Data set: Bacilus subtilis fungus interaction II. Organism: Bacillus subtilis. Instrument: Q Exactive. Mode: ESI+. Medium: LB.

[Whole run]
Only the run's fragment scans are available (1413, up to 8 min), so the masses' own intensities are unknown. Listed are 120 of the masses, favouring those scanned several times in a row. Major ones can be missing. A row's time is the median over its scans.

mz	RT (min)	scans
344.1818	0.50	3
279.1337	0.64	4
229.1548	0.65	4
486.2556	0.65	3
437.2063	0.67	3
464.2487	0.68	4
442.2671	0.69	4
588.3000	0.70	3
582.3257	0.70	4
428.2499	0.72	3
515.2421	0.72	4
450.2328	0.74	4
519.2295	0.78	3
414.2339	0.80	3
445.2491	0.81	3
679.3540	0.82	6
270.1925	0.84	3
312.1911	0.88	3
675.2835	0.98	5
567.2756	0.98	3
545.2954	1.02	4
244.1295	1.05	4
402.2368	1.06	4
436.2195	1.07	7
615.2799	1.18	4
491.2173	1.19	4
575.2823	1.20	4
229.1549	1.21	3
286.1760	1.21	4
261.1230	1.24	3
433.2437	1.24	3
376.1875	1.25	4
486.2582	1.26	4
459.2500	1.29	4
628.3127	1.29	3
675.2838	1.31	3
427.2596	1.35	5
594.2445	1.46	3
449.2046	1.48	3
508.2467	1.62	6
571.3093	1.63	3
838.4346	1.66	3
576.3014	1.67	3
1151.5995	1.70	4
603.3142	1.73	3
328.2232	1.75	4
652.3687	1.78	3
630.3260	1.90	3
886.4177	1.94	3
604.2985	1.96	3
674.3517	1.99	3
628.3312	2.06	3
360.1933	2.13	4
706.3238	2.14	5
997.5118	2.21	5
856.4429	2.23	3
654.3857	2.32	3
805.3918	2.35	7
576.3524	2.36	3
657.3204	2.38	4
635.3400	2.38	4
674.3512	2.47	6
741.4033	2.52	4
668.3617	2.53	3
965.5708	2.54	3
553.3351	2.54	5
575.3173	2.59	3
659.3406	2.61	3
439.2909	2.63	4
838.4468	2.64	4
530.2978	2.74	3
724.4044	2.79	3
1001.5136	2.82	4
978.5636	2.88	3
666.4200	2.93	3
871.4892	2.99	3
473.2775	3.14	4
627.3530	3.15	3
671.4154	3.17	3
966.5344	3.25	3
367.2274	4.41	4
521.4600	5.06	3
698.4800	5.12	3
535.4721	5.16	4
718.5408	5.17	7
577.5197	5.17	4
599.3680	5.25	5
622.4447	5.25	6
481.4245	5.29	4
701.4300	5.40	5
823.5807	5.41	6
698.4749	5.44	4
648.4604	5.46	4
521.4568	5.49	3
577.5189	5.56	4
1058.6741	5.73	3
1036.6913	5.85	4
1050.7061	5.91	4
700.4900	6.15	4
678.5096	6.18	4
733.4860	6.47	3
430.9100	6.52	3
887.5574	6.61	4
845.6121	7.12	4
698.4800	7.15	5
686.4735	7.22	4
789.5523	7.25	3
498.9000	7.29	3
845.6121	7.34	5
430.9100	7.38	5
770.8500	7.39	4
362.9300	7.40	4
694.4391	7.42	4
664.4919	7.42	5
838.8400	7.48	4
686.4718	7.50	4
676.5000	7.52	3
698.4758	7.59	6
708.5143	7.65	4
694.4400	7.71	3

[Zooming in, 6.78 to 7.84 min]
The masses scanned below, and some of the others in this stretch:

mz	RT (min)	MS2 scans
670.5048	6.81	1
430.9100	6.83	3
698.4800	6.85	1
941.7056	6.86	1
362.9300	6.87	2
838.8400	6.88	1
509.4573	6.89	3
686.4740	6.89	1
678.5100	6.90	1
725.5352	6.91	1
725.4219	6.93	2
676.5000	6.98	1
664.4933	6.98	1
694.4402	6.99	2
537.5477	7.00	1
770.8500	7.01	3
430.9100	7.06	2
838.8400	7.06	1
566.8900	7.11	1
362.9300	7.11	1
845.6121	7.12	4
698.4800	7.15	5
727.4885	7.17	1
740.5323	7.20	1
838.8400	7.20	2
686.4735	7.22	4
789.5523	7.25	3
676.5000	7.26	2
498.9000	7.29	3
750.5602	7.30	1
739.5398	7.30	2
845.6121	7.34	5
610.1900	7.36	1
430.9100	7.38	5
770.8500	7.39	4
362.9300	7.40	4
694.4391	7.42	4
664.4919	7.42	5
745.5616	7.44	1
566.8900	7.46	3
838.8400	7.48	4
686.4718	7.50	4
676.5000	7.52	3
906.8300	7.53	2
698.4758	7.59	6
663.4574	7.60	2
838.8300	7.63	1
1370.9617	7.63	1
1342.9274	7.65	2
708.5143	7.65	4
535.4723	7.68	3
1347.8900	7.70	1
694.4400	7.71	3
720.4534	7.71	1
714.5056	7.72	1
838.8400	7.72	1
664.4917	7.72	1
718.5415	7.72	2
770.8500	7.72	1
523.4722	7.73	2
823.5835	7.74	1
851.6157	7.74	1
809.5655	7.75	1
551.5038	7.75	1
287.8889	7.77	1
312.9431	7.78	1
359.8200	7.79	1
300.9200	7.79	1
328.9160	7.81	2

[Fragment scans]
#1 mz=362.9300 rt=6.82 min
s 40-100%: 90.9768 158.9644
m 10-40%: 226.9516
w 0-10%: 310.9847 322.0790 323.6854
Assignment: Reads as salt cluster ion. Estimated probability 0.97.

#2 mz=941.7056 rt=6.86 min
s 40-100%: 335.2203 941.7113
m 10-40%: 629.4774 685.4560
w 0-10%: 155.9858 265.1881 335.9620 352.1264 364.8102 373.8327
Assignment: Best ion formula, uncertain: C55H98NaO10+.
Fragment ions:
  941.7113 = precursor
  335.2203 = C18H32NaO4+

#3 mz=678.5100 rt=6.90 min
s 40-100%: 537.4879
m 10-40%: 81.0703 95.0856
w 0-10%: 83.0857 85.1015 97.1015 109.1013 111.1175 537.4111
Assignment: phosphatidylethanolamine; PE 31:0; C36H72NO8P; [M+H]+. Sum composition; the individual chains are not resolved.
Fragment ions:
  537.4879 = C34H65O4+
  111.1175 = C8H15+
  109.1013 = C8H13+
  97.1015 = C7H13+
  95.0856 = C7H11+
  85.1015 = C6H13+
  83.0857 = C6H11+
  81.0703 = C6H9+

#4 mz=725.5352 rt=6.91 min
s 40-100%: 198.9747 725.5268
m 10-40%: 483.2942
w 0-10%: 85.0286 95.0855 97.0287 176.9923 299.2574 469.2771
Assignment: Fragments with one fitting formula: 97.0287 C5H5O2+, 95.0855 C7H11+.

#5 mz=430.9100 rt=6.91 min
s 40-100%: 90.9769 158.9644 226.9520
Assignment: Reads as salt cluster ion. Estimated probability 0.80.

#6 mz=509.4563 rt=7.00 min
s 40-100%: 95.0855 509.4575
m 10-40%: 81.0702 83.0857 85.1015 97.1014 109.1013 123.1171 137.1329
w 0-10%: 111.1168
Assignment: Best ion formula, uncertain: C32H61O4+. May be an in-source fragment. Estimated probability 0.81.
Fragment ions:
  509.4575 = precursor
  137.1329 = C10H17+
  123.1171 = C9H15+
  111.1168 = C8H15+
  109.1013 = C8H13+
  97.1014 = C7H13+
  95.0855 = C7H11+
  85.1015 = C6H13+
  83.0857 = C6H11+
  81.0702 = C6H9+

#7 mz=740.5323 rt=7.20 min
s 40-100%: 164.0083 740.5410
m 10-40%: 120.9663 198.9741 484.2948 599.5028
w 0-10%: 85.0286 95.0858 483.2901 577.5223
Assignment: Fragments with one fitting formula: 95.0858 C7H11+, 85.0286 C4H5O2+.

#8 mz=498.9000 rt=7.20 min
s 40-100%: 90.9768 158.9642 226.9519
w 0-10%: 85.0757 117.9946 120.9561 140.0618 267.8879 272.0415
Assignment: Reads as salt cluster ion. Estimated probability 0.96.

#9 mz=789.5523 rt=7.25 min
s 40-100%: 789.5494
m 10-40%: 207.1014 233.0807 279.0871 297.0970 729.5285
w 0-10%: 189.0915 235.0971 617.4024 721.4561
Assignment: Best ion formula, uncertain: C44H78NaO10+. Estimated probability 0.60.
Fragment ions:
  789.5494 = precursor
  729.5285 = C42H74NaO8+ (loss of C2H4O2)
  617.4024 = C34H58NaO8+
  297.0970 = C14H17O7+
  279.0871 = C14H15O6+
  235.0971 = C13H15O4+
  233.0807 = C13H13O4+
  207.1014 = C12H15O3+
  189.0915 = C12H13O2+

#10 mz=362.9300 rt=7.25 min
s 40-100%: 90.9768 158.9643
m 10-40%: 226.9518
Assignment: Reads as salt cluster ion. Estimated probability 0.97.

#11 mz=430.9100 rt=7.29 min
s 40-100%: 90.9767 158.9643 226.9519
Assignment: Reads as salt cluster ion. Estimated probability 0.80.

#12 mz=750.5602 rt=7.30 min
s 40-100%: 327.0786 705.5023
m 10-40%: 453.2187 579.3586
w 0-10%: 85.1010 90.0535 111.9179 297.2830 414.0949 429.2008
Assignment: Neutral losses: C2H7N to 705.5023. Fragments with one fitting formula: 85.1010 C6H13+.

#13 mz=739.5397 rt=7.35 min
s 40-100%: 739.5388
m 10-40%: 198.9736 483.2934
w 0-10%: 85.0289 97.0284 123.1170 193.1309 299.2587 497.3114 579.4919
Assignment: Fragments with one fitting formula: 123.1170 C9H15+, 97.0284 C5H5O2+, 85.0289 C4H5O2+.

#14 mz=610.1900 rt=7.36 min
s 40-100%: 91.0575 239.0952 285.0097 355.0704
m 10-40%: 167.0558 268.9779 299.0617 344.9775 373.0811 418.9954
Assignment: Reads as siloxane background ion. Estimated probability 0.95.

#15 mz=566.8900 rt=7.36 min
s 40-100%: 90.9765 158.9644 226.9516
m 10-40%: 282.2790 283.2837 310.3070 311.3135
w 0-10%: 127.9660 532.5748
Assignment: Reads as salt cluster ion. Estimated probability 0.82.

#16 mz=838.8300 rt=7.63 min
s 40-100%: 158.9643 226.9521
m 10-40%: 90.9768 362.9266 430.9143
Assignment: Likely salt cluster ion: C9H8O17F12P2Na7+. This scan alone may not settle the call. Estimated probability 0.74.

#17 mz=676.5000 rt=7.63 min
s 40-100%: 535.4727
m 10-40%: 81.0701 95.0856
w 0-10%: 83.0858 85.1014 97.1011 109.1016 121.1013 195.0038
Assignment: Ranked ion formulas (unconfirmed): C36H70NO10+, score 0.63. Top candidate: [M+NH4]+ of C36H66O10. If C36H70NO10+: fragments: 535.4727 C34H63O4+, 121.1013 C9H13+, 109.1016 C8H13+, 97.1011 C7H13+, 95.0856 C7H11+, 85.1014 C6H13+, 83.0858 C6H11+, 81.0701 C6H9+.

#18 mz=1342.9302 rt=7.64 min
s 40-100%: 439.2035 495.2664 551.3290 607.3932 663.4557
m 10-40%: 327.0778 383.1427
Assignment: Composition C84H130NO8P2+; not identified further. This ion alone may not settle the call. Much of the strong signal is not assigned to this ion.

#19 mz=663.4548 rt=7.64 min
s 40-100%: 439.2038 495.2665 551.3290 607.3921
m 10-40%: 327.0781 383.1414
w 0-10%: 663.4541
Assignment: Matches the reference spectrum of Tris(2,4-di-tert-butylphenyl)phosphate. Formula C42H63O4P, ion [M+H]+, structure CC(C)(C)c1ccc(OP(=O)(Oc2ccc(C(C)(C)C)cc2C(C)(C)C)Oc2ccc(C(C)(C)C)cc2C(C)(C)C)c(C(C)(C)C)c1.
Fragment ions:
  663.4541 = precursor
  607.3921 = C38H56O4P+ (loss of C4H8)
  551.3290 = C34H48O4P+
  495.2665 = C30H40O4P+
  439.2038 = C26H32O4P+
  383.1414 = C22H24O4P+

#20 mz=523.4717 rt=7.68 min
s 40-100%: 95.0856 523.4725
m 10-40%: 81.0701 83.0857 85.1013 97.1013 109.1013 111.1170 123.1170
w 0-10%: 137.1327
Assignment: Best ion formula, uncertain: C33H63O4+. Estimated probability 0.66.
Fragment ions:
  523.4725 = precursor
  137.1327 = C10H17+
  123.1170 = C9H15+
  111.1170 = C8H15+
  109.1013 = C8H13+
  97.1013 = C7H13+
  95.0856 = C7H11+
  85.1013 = C6H13+
  83.0857 = C6H11+
  81.0701 = C6H9+

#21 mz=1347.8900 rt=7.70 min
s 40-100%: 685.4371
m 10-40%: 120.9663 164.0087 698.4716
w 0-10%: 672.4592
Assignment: Best ion formula, uncertain: C84H126NaO8P2+. This ion alone may not settle the call. Much of the strong signal is not assigned to this ion.

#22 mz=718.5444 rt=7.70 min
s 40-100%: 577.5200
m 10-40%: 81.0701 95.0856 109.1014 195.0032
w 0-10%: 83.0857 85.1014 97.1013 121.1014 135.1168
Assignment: Fragments with one fitting formula: 135.1168 C10H15+, 121.1014 C9H13+, 109.1014 C8H13+, 97.1013 C7H13+, 95.0856 C7H11+, 85.1014 C6H13+, 83.0857 C6H11+, 81.0701 C6H9+. Ranked ion formulas (unconfirmed): C39H76NO10+, score 0.23.

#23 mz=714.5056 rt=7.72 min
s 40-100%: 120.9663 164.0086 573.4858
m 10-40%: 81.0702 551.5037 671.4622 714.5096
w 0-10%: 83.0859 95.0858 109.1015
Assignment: C37H74NNaO8P+; most likely C37H74NO8P as [M+Na]+. No structure assigned. Estimated probability 0.97.
Fragment ions:
  714.5096 = precursor
  671.4622 = C35H69NaO8P+ (loss of C2H5N)
  573.4858 = C35H66NaO4+
  164.0086 = C2H8NNaO4P+
  109.1015 = C8H13+
  95.0858 = C7H11+
  83.0859 = C6H11+
  81.0702 = C6H9+

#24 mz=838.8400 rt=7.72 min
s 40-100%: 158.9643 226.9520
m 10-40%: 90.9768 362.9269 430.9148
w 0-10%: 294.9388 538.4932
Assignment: Reads as salt cluster ion. This scan alone may not settle the call. Estimated probability 0.80.

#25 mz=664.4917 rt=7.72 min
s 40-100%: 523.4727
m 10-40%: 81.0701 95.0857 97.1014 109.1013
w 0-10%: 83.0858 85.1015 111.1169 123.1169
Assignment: Fragments are those of a phosphatidylethanolamine. Mass fits PE 30:0, C35H70NO8P, as [M+H]+.
Fragment ions:
  523.4727 = C33H63O4+
  123.1169 = C9H15+
  111.1169 = C8H15+
  109.1013 = C8H13+
  97.1014 = C7H13+
  95.0857 = C7H11+
  85.1015 = C6H13+
  83.0858 = C6H11+
  81.0701 = C6H9+

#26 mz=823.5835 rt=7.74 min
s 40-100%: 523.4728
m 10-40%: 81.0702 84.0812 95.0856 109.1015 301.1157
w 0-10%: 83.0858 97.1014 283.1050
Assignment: Tentatively CCCCCCCCCCCCCCC(=O)OCC(COP(=O)(O)OCC(O)COC(=O)C(N)CCCCN)OC(=O)CCCCCCCCCCCCCC or a related isomer (C42H83N2O11P, [M+H]+). Estimated probability 0.52.
Chance of each structure for C42H83N2O11P [M+H]+:
  CCCCCCCCCCCCCCC(=O)OCC(COP(=O)(O)OCC(O)COC(=O)C(N)CCCCN)OC(=O)CCCCCCCCCCCCCC, p=0.32
  CC(C)CCCCCCCCCCCC(=O)OCC(COP(=O)(O)OCC(O)COC(=O)C(N)CCCCN)OC(=O)CCCCCCCCCCCC(C)C (in silico), p=0.06
  not listed, p=0.62
Fragment ions:
  523.4728 = C33H63O4+
  301.1157 = C9H22N2O7P+
  283.1050 = C9H20N2O6P+
  109.1015 = C8H13+
  97.1014 = C7H13+
  95.0856 = C7H11+
  84.0812 = C5H10N+
  83.0858 = C6H11+
  81.0702 = C6H9+

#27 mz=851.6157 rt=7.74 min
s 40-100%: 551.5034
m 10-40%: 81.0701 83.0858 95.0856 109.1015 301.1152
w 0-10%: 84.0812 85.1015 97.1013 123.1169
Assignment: C44H88N2O11P+; most likely C44H87N2O11P as [M+H]+. No structure assigned. Estimated probability 0.91.
Chance of each structure for C44H87N2O11P [M+H]+:
  CCC(C)CCCCCCCCCCCCC(=O)OCC(COP(=O)(O)OCC(O)COC(=O)C(N)CCCCN)OC(=O)CCCCCCCCCCC(C)CC, p=0.29
  CCCCCCCCCCCCCCCC(=O)OCC(COP(=O)(O)OCC(O)COC(=O)C(N)CCCCN)OC(=O)CCCCCCCCCCCCCCC, p=0.17
  CCCCCCCCCCCCCCCCC(=O)OCC(COP(=O)(O)OCC(O)COC(=O)C(N)CCCCN)OC(=O)CCCCCCCCCCCCCC, p=0.13
  not listed, p=0.41
Fragment ions:
  551.5034 = C35H67O4+
  123.1169 = C9H15+
  109.1015 = C8H13+
  97.1013 = C7H13+
  95.0856 = C7H11+
  85.1015 = C6H13+
  84.0812 = C5H10N+
  83.0858 = C6H11+
  81.0701 = C6H9+

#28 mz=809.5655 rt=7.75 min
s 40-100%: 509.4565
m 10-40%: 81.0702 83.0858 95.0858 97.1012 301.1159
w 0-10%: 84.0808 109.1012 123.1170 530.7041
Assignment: C41H82N2O11P+; most likely C41H81N2O11P as [M+H]+. No structure assigned. Estimated probability 0.89.
Chance of each structure for C41H81N2O11P [M+H]+:
  CCCCCCCCCCCCCCC(=O)OCC(COP(=O)(O)OCC(O)COC(=O)C(N)CCCCN)OC(=O)CCCCCCCCCCCCC, p=0.26
  CCCCCCCCCCCCCCC(=O)OC(COC(=O)CCCCCCCCCCCCC)COP(=O)(O)OCC(O)COC(=O)C(N)CCCCN (in silico), p=0.13
  not listed, p=0.61
Fragment ions:
  509.4565 = C32H61O4+
  301.1159 = C9H22N2O7P+
  123.1170 = C9H15+
  109.1012 = C8H13+
  97.1012 = C7H13+
  95.0858 = C7H11+
  84.0808 = C5H10N+
  83.0858 = C6H11+
  81.0702 = C6H9+

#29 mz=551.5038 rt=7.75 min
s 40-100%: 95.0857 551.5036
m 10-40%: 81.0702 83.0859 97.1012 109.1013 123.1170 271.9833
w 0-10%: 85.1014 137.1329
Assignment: Best ion formula, uncertain: C35H67O4+. Estimated probability 0.70.
Fragment ions:
  551.5036 = precursor
  137.1329 = C10H17+
  123.1170 = C9H15+
  109.1013 = C8H13+
  97.1012 = C7H13+
  95.0857 = C7H11+
  85.1014 = C6H13+
  83.0859 = C6H11+
  81.0702 = C6H9+

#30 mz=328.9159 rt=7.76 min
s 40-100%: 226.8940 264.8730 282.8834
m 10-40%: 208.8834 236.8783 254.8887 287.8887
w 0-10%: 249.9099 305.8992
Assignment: Reads as inorganic or metal-containing ion. Estimated probability 0.80.

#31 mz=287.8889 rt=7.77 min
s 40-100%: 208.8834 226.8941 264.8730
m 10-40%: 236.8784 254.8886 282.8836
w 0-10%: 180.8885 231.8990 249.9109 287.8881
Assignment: Reads as inorganic or metal-containing ion. Estimated probability 0.80.

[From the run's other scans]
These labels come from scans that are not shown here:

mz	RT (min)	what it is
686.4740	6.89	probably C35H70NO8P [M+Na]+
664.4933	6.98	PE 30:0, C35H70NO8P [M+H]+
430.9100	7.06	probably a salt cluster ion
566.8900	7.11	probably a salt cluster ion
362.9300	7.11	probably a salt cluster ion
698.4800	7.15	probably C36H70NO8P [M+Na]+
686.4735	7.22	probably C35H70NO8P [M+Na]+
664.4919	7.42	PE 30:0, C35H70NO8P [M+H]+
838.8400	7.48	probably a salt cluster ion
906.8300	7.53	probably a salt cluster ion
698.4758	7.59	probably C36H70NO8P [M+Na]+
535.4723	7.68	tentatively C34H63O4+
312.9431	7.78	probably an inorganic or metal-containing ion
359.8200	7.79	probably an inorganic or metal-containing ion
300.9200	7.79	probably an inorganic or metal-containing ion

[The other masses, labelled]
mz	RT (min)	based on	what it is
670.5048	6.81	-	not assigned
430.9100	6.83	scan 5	probably a salt cluster ion
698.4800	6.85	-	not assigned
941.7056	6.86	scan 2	tentatively C55H98NaO10+
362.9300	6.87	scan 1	probably a salt cluster ion
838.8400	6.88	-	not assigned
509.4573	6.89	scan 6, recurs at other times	tentatively C32H61O4+ (perhaps background, or a peak's tail)
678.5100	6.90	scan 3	PE 31:0, C36H72NO8P [M+H]+
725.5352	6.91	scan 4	not assigned
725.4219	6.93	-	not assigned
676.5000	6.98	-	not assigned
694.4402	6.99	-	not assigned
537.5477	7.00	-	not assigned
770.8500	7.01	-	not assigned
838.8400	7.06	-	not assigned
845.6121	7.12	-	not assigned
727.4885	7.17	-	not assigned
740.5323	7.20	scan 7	not assigned
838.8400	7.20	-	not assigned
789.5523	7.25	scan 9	tentatively C44H78NaO10+
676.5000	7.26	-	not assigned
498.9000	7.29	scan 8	probably a salt cluster ion
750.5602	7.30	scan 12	not assigned
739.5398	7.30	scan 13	not assigned
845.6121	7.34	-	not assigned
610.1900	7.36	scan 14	probably a siloxane background ion
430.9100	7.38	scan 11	probably a salt cluster ion
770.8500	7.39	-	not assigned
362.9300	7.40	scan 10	probably a salt cluster ion
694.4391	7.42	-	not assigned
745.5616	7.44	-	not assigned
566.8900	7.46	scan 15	probably a salt cluster ion
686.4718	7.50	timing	probably [M+Na]+ of the molecule that gives 664.4919 (PE 30:0)
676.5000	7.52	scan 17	not assigned
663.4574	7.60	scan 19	putatively Tris(2,4-di-tert-butylphenyl)phosphate, C42H63O4P [M+H]+, usually a lab contaminant
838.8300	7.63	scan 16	probably a salt cluster ion
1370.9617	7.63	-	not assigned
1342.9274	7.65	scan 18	probably C84H130NO8P2+ (the spectrum may be mixed)
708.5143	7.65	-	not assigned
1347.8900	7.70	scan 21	tentatively C84H126NaO8P2+ (the spectrum may be mixed)
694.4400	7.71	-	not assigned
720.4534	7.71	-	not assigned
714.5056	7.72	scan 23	probably C37H74NO8P [M+Na]+
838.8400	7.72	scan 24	probably a salt cluster ion
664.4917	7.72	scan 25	PE 30:0, C35H70NO8P [M+H]+
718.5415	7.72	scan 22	not assigned
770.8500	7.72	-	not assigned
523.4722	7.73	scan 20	tentatively C33H63O4+
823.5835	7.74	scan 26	tentatively CCCCCCCCCCCCCCC(=O)OCC(COP(=O)(O)OCC(O)COC(=O)C(N)CCCCN)OC(=O)CCCCCCCCCCCCCC or an isomer, C42H83N2O11P [M+H]+
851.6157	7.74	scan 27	probably C44H87N2O11P [M+H]+
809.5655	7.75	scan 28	probably C41H81N2O11P [M+H]+
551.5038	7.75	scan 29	tentatively C35H67O4+
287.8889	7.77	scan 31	probably an inorganic or metal-containing ion
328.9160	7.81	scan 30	probably an inorganic or metal-containing ion

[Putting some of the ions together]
- At 7.42 min, 2 masses probably come from one molecule, PE 30:0 (C35H70NO8P): 664.4919 [M+H]+ and 686.4718 [M+Na]+.